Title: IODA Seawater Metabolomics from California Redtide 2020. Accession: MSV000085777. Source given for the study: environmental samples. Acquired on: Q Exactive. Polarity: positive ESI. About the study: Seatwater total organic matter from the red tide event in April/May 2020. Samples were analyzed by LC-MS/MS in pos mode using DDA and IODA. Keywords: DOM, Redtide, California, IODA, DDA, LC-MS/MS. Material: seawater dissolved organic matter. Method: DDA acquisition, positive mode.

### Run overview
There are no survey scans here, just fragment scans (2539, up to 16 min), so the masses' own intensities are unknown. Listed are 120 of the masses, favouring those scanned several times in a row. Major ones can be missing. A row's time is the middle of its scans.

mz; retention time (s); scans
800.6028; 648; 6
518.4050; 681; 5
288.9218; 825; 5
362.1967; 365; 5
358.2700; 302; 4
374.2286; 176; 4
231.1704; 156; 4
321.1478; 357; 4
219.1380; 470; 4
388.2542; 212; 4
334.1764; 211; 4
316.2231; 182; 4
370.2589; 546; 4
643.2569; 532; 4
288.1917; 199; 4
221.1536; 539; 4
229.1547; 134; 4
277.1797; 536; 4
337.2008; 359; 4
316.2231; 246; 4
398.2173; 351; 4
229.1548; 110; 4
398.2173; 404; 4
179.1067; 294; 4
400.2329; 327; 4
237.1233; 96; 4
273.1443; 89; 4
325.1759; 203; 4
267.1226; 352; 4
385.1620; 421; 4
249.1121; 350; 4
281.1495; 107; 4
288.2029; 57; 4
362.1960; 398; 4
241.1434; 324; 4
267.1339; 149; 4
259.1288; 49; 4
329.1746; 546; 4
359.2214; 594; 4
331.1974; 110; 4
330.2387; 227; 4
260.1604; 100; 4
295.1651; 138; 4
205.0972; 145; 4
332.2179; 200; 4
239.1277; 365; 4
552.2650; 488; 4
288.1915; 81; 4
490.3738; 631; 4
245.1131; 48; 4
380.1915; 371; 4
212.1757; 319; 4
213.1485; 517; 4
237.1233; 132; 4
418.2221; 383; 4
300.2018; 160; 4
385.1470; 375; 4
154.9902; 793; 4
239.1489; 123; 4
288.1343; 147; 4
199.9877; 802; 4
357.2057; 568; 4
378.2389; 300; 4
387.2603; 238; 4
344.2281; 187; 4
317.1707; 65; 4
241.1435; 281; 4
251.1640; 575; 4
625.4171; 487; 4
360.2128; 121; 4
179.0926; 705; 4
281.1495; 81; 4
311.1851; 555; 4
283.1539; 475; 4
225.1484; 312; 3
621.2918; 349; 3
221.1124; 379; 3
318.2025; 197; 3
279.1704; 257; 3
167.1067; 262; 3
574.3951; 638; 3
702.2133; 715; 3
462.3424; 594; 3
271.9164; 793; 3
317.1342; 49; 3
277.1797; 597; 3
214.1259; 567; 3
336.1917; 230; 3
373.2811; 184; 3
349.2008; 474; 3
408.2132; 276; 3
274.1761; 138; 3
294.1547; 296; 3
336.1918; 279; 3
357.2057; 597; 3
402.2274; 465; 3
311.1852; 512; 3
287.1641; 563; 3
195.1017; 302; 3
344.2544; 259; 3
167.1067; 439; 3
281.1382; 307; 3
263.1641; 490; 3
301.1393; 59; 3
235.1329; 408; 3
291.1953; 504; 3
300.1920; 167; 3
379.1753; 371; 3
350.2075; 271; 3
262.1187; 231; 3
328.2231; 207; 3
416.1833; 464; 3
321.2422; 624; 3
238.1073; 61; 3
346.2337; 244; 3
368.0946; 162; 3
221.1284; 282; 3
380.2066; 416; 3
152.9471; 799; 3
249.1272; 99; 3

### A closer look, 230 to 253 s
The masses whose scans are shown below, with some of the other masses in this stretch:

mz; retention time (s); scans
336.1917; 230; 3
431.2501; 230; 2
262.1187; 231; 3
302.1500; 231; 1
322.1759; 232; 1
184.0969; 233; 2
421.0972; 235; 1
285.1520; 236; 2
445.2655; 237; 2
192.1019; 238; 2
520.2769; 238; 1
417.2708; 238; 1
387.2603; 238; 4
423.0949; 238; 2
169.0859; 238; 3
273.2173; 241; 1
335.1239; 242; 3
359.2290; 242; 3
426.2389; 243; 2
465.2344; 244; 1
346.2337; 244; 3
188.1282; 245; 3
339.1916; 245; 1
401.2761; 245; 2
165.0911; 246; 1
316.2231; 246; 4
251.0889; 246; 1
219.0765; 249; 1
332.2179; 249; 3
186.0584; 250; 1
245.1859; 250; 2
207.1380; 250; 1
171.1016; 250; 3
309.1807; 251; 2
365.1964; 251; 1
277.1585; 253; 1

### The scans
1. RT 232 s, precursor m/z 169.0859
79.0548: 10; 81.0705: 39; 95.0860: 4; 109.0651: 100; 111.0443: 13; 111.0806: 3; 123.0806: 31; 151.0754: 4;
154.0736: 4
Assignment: Level 3: related to the [M+H-H2O]+ ion of Vanylglycol, COc1cc(C(O)CO)ccc1O, with +H2 (+2.0157 Da). That gives C9H13O3+. The scaffold is a hypothesis.
Assigned peaks: 151.0754 = C9H11O2+; 123.0806 = C8H11O+; 111.0443 = C6H7O2+; 109.0651 = C7H9O+; 81.0705 = C6H9+; 79.0548 = C6H7+

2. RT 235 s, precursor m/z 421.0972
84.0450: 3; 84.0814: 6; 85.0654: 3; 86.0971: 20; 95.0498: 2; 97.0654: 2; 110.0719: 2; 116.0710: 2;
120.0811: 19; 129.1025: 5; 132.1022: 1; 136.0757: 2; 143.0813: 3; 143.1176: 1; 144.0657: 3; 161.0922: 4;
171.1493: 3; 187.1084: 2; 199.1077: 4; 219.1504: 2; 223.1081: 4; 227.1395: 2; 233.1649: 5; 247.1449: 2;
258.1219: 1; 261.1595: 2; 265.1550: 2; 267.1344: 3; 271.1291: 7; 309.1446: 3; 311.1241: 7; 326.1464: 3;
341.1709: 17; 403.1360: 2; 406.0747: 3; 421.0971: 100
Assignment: Low-mass fragments fit 171.1493 C9H19N2O+, 161.0922 C6H13N2O3+, 144.0657 C6H10NO3+, 143.1176 C7H15N2O+, 143.0813 C6H11N2O2+, 136.0757 C8H10NO+, 132.1022 C6H14NO2+, 129.1025 C6H13N2O+, 120.0811 C8H10N+, 116.0710 C5H10NO2+, 110.0719 C5H8N3+, 97.0654 C6H9O+, 95.0498 C6H7O+, 86.0971 C5H12N+, 85.0654 C5H9O+, 84.0814 C5H10N+, 84.0450 C4H6NO+. No formula scored well. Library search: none.

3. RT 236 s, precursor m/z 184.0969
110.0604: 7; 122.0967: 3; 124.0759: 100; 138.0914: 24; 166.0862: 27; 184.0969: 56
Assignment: Ion C9H14NO3+, likely [M+H]+ of C9H13NO3; structure open.
Assigned peaks: 184.0969 = precursor; 166.0862 = C9H12NO2+; 138.0914 = C8H12NO+; 124.0759 = C7H10NO+; 110.0604 = C6H8NO+
Ranked candidates for C9H13NO3 [M+H]+: CC1(C)OC(=O)C2C(=O)NCCC21: 0.07; O=C(O)CC12CCCN1C(=O)CC2 (in silico): 0.04; not listed: 0.89

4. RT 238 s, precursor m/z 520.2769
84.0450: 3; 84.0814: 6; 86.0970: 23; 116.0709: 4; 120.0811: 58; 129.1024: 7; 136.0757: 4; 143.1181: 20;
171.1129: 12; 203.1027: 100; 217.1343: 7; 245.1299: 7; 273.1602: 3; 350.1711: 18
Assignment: Ion C25H38N5O7+, likely [M+H]+ of C25H37N5O7; structure open. Likely class: Polypeptides.
Assigned peaks: 350.1711 = C17H24N3O5+; 217.1343 = C13H17N2O+; 203.1027 = C8H15N2O4+; 171.1129 = C8H15N2O2+; 143.1181 = C7H15N2O+; 129.1024 = C6H13N2O+; 120.0811 = C8H10N+; 116.0709 = C5H10NO2+; 86.0970 = C5H12N+; 84.0814 = C5H10N+

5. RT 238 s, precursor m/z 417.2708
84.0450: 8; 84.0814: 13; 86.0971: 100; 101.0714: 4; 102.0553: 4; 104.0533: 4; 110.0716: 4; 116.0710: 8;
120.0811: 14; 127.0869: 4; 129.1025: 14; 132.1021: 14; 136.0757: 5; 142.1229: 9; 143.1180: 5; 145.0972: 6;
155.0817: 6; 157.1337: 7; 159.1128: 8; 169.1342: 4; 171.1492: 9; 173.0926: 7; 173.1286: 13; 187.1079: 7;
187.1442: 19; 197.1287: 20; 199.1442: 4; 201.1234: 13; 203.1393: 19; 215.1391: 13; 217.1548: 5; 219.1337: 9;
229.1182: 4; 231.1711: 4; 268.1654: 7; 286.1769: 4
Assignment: Ion C19H37N4O6+, likely [M+H]+ of C19H36N4O6; structure open.
Assigned peaks: 268.1654 = C13H22N3O3+; 231.1711 = C11H23N2O3+; 229.1182 = C10H17N2O4+; 219.1337 = C9H19N2O4+; 217.1548 = C10H21N2O3+; 215.1391 = C10H19N2O3+; 203.1393 = C9H19N2O3+; 201.1234 = C9H17N2O3+; 197.1287 = C10H17N2O2+; 187.1442 = C9H19N2O2+; 187.1079 = C8H15N2O3+; 173.1286 = C8H17N2O2+; 173.0926 = C7H13N2O3+; 171.1492 = C9H19N2O+; 159.1128 = C7H15N2O2+; 157.1337 = C8H17N2O+; 155.0817 = C7H11N2O2+; 143.1180 = C7H15N2O+; 142.1229 = C8H16NO+; 136.0757 = C8H10NO+; 132.1021 = C6H14NO2+; 129.1025 = C6H13N2O+; 127.0869 = C6H11N2O+; 120.0811 = C8H10N+; 116.0710 = C5H10NO2+; 86.0971 = C5H12N+; 84.0814 = C5H10N+; 84.0450 = C4H6NO+

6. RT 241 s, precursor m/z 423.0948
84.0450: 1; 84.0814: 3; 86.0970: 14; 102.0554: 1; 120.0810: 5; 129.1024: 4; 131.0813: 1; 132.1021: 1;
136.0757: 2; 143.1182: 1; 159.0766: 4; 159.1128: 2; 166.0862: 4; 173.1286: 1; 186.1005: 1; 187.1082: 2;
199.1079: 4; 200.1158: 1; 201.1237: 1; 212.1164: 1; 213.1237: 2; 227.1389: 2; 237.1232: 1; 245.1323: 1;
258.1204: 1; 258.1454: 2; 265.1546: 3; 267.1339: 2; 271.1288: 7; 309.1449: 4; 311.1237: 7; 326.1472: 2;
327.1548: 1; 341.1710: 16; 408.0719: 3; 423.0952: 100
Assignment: Low-mass fragments fit 173.1286 C8H17N2O2+, 159.1128 C7H15N2O2+, 159.0766 C6H11N2O3+, 143.1182 C7H15N2O+, 136.0757 C8H10NO+, 132.1021 C6H14NO2+, 129.1024 C6H13N2O+, 120.0810 C8H10N+, 102.0554 C4H8NO2+, 86.0970 C5H12N+, 84.0814 C5H10N+, 84.0450 C4H6NO+. No formula scored well. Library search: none.

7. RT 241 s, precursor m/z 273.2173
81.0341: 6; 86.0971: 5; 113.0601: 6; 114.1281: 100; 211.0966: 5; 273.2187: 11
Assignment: Ion C14H29N2O3+, likely [M+H]+ of C14H28N2O3; structure open.
Assigned peaks: 273.2187 = precursor; 114.1281 = C7H16N+; 113.0601 = C6H9O2+; 86.0971 = C5H12N+; 81.0341 = C5H5O+

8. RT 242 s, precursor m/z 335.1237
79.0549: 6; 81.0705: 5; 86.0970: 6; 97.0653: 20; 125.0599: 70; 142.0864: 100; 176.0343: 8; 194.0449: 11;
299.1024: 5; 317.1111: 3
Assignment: Best ion formula, uncertain: C16H19N2O6+.
Assigned peaks: 299.1024 = C16H15N2O4+; 194.0449 = C9H8NO4+; 176.0343 = C9H6NO3+; 142.0864 = C7H12NO2+; 125.0599 = C7H9O2+; 97.0653 = C6H9O+; 86.0970 = C5H12N+; 81.0705 = C6H9+; 79.0549 = C6H7+

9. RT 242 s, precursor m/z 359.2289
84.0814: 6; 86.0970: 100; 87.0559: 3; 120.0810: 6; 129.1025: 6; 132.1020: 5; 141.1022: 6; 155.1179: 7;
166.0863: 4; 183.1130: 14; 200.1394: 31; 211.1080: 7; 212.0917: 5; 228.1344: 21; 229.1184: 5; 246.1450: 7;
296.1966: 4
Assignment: Tentatively Leu-Asn-Ile, CCC(C)C(NC(=O)C(CC(N)=O)NC(=O)C(N)CC(C)C)C(=O)O or a related isomer (C16H30N4O5, [M+H]+).
Assigned peaks: 296.1966 = C15H26N3O3+; 246.1450 = C10H20N3O4+; 229.1184 = C10H17N2O4+; 228.1344 = C10H18N3O3+; 212.0917 = C10H14NO4+; 211.1080 = C10H15N2O3+; 200.1394 = C9H18N3O2+; 183.1130 = C9H15N2O2+; 166.0863 = C9H12NO2+; 155.1179 = C8H15N2O+; 141.1022 = C7H13N2O+; 132.1020 = C6H14NO2+; 129.1025 = C6H13N2O+; 120.0810 = C8H10N+; 86.0970 = C5H12N+; 84.0814 = C5H10N+
Ranked candidates for C16H30N4O5 [M+H]+: Leu-Asn-Ile, CCC(C)C(NC(=O)C(CC(N)=O)NC(=O)C(N)CC(C)C)C(=O)O: 0.17; Ile-Asn-Ile, CCC(C)C(N)C(=O)NC(CC(N)=O)C(=O)NC(C(=O)O)C(C)CC: 0.12; Ile-Asn-Leu, CCC(C)C(N)C(=O)NC(CC(N)=O)C(=O)NC(CC(C)C)C(=O)O: 0.07; Leu-Asn-Leu, CC(C)CC(N)C(=O)NC(CC(N)=O)C(=O)NC(CC(C)C)C(=O)O: 0.06; not listed: 0.58

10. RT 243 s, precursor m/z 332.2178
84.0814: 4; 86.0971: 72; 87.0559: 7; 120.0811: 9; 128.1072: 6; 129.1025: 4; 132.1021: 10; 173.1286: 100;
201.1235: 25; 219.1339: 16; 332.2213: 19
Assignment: Ion C15H30N3O5+, likely [M+H]+ of C15H29N3O5; structure open. Likely class: Carboxylic acids and derivatives.
Assigned peaks: 332.2213 = precursor; 219.1339 = C9H19N2O4+; 201.1235 = C9H17N2O3+; 173.1286 = C8H17N2O2+; 132.1021 = C6H14NO2+; 128.1072 = C7H14NO+; 120.0811 = C8H10N+; 87.0559 = C3H7N2O+; 86.0971 = C5H12N+; 84.0814 = C5H10N+
Ranked candidates for C15H29N3O5 [M+H]+: Ser-Ile-Ile, CCC(C)C(NC(=O)C(NC(=O)C(N)CO)C(C)CC)C(=O)O: 0.16; Ser-Ile-Leu, CCC(C)C(NC(=O)C(N)CO)C(=O)NC(CC(C)C)C(=O)O: 0.10; Ser-Leu-Leu, CC(C)CC(NC(=O)C(CC(C)C)NC(=O)C(N)CO)C(=O)O: 0.04; Ser-Leu-Ile, CCC(C)C(NC(=O)C(CC(C)C)NC(=O)C(N)CO)C(=O)O: 0.04; not listed: 0.66

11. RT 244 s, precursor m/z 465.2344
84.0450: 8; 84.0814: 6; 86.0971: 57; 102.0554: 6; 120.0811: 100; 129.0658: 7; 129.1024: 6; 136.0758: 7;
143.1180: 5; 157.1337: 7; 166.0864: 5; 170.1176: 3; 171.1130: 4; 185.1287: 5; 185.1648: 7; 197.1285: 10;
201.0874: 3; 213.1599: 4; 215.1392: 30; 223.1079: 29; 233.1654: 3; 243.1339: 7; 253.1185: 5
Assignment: Composition C22H33N4O7+; not identified further. Likely class: Polypeptides.
Assigned peaks: 253.1185 = C12H17N2O4+; 243.1339 = C11H19N2O4+; 223.1079 = C11H15N2O3+; 215.1392 = C10H19N2O3+; 213.1599 = C11H21N2O2+; 197.1285 = C10H17N2O2+; 185.1648 = C10H21N2O+; 185.1287 = C9H17N2O2+; 166.0864 = C9H12NO2+; 157.1337 = C8H17N2O+; 143.1180 = C7H15N2O+; 136.0758 = C8H10NO+; 129.1024 = C6H13N2O+; 129.0658 = C5H9N2O2+; 120.0811 = C8H10N+; 102.0554 = C4H8NO2+; 86.0971 = C5H12N+; 84.0814 = C5H10N+; 84.0450 = C4H6NO+

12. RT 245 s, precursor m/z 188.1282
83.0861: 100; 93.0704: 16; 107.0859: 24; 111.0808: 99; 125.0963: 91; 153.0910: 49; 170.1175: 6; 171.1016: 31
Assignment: Composition C9H18NO3+; not identified further.
Assigned peaks: 171.1016 = C9H15O3+; 170.1175 = C9H16NO2+; 153.0910 = C9H13O2+; 125.0963 = C8H13O+; 111.0808 = C7H11O+; 107.0859 = C8H11+; 93.0704 = C7H9+; 83.0861 = C6H11+

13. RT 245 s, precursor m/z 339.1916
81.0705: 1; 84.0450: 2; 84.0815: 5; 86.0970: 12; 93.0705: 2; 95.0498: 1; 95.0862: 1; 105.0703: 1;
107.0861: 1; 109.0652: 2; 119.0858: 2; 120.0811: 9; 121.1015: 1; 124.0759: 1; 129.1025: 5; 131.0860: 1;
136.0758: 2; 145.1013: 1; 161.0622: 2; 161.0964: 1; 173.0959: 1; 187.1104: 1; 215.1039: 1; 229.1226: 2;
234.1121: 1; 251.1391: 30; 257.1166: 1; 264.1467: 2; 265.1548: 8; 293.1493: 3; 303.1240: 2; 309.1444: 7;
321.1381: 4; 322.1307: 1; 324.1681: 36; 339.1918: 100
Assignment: Best ion formula, uncertain: C17H27N2O5+.
Assigned peaks: 339.1918 = precursor; 324.1681 = C16H24N2O5+•; 309.1444 = C15H21N2O5+; 293.1493 = C15H21N2O4+; 265.1548 = C14H21N2O3+; 251.1391 = C13H19N2O3+; 229.1226 = C15H17O2+; 136.0758 = C8H10NO+; 129.1025 = C6H13N2O+; 120.0811 = C8H10N+; 119.0858 = C9H11+; 109.0652 = C7H9O+; 107.0861 = C8H11+; 93.0705 = C7H9+; 86.0970 = C5H12N+; 84.0815 = C5H10N+; 84.0450 = C4H6NO+

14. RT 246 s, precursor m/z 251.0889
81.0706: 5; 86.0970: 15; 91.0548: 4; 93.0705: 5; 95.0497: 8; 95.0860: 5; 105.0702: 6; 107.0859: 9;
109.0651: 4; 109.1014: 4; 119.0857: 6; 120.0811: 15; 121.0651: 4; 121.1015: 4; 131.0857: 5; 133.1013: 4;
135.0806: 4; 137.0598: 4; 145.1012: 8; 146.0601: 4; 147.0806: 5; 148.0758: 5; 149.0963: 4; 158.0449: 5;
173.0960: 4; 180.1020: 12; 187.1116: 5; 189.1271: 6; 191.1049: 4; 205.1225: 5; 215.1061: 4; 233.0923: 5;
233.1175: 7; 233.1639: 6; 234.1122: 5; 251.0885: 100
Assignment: Low-mass fragments fit 158.0449 C6H8NO4+, 149.0963 C10H13O+, 135.0806 C9H11O+, 121.0651 C8H9O+, 120.0811 C8H10N+, 119.0857 C9H11+, 109.1014 C8H13+, 109.0651 C7H9O+, 107.0859 C8H11+, 105.0702 C8H9+, 95.0860 C7H11+, 95.0497 C6H7O+, 93.0705 C7H9+, 91.0548 C7H7+. No formula scored well. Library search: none.

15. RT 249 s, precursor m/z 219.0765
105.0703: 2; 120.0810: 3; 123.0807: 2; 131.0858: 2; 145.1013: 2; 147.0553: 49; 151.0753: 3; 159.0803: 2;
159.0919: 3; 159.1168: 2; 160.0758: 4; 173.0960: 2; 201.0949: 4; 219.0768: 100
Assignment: Tentatively O=C(O)CCn1cnc2ccccc2c1=O or a related isomer (C11H10N2O3, [M+H]+). Likely class: Diazanaphthalenes.
Assigned peaks: 219.0768 = precursor; 160.0758 = C10H10NO+; 151.0753 = C9H11O2+; 147.0553 = C8H7N2O+; 123.0807 = C8H11O+; 120.0810 = C8H10N+
Ranked candidates for C11H10N2O3 [M+H]+: O=C(O)CCn1cnc2ccccc2c1=O: 0.13; not listed: 0.87

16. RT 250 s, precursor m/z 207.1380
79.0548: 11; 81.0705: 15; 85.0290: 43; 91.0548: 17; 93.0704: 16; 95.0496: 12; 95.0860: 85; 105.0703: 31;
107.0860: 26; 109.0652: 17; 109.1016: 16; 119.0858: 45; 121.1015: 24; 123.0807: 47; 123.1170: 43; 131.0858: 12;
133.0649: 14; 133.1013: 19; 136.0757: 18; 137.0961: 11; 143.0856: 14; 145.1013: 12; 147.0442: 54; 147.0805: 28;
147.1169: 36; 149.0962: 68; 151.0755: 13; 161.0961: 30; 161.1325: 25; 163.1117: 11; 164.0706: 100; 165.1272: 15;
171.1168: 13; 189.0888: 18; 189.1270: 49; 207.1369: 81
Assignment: Composition C13H19O2+; not identified further.
Assigned peaks: 207.1369 = precursor; 189.1270 = C13H17O+; 171.1168 = C13H15+; 165.1272 = C11H17O+; 163.1117 = C11H15O+; 161.1325 = C12H17+; 161.0961 = C11H13O+; 151.0755 = C9H11O2+; 149.0962 = C10H13O+; 147.1169 = C11H15+; 147.0805 = C10H11O+; 143.0856 = C11H11+; 137.0961 = C9H13O+; 133.0649 = C9H9O+; 123.1170 = C9H15+; 123.0807 = C8H11O+; 119.0858 = C9H11+; 109.1016 = C8H13+; 109.0652 = C7H9O+; 107.0860 = C8H11+; 105.0703 = C8H9+; 95.0860 = C7H11+; 95.0496 = C6H7O+; 93.0704 = C7H9+; 91.0548 = C7H7+; 85.0290 = C4H5O2+; 81.0705 = C6H9+; 79.0548 = C6H7+

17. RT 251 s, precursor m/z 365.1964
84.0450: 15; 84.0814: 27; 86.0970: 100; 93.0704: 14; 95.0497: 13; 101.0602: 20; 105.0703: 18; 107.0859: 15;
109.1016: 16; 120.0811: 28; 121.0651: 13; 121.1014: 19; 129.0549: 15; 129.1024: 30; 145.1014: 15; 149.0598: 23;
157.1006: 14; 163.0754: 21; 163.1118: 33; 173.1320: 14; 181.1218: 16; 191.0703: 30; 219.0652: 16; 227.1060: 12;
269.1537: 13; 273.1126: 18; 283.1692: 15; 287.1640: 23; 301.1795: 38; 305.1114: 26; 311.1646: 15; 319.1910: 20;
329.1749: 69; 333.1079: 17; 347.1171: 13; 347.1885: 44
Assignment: Precursor loses 2 H2O to 329.1749, CH2O2 to 319.1910, 3 H2O to 311.1646. Low-mass fragments fit 163.1118 C11H15O+, 129.1024 C6H13N2O+, 129.0549 C6H9O3+, 121.0651 C8H9O+, 120.0811 C8H10N+, 109.1016 C8H13+, 107.0859 C8H11+, 105.0703 C8H9+, 101.0602 C5H9O2+, 95.0497 C6H7O+, 93.0704 C7H9+, 86.0970 C5H12N+, 84.0814 C5H10N+, 84.0450 C4H6NO+. No formula scored well. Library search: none.

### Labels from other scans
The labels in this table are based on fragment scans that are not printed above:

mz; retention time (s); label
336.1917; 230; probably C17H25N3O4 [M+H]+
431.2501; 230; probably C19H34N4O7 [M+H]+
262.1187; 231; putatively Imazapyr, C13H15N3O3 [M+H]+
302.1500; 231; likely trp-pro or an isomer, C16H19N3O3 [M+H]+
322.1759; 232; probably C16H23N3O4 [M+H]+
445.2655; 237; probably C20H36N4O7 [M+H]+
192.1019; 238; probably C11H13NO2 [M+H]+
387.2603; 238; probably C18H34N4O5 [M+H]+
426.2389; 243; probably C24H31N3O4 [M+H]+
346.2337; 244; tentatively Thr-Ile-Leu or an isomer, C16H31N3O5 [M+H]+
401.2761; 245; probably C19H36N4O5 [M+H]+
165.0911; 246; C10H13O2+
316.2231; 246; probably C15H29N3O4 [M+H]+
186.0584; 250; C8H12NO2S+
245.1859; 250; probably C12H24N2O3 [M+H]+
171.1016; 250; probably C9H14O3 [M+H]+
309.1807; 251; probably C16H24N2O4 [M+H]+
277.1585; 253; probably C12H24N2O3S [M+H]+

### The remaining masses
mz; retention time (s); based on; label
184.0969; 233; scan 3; probably C9H13NO3 [M+H]+
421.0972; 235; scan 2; unlabelled
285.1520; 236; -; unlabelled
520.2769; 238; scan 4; probably C25H37N5O7 [M+H]+
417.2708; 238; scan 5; probably C19H36N4O6 [M+H]+
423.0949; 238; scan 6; unlabelled
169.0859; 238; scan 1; C9H13O3+
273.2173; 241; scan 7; probably C14H28N2O3 [M+H]+
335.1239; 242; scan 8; tentatively C16H19N2O6+
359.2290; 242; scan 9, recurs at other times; tentatively Leu-Asn-Ile or an isomer, C16H30N4O5 [M+H]+ (perhaps background, or a peak's tail)
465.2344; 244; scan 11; C22H33N4O7+
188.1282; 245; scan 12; C9H18NO3+
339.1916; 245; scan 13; tentatively C17H27N2O5+
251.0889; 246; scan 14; unlabelled
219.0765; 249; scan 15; tentatively O=C(O)CCn1cnc2ccccc2c1=O or an isomer, C11H10N2O3 [M+H]+
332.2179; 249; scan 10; probably C15H29N3O5 [M+H]+
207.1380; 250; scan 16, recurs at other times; C13H19O2+ (perhaps background, or a peak's tail)
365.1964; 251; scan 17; unlabelled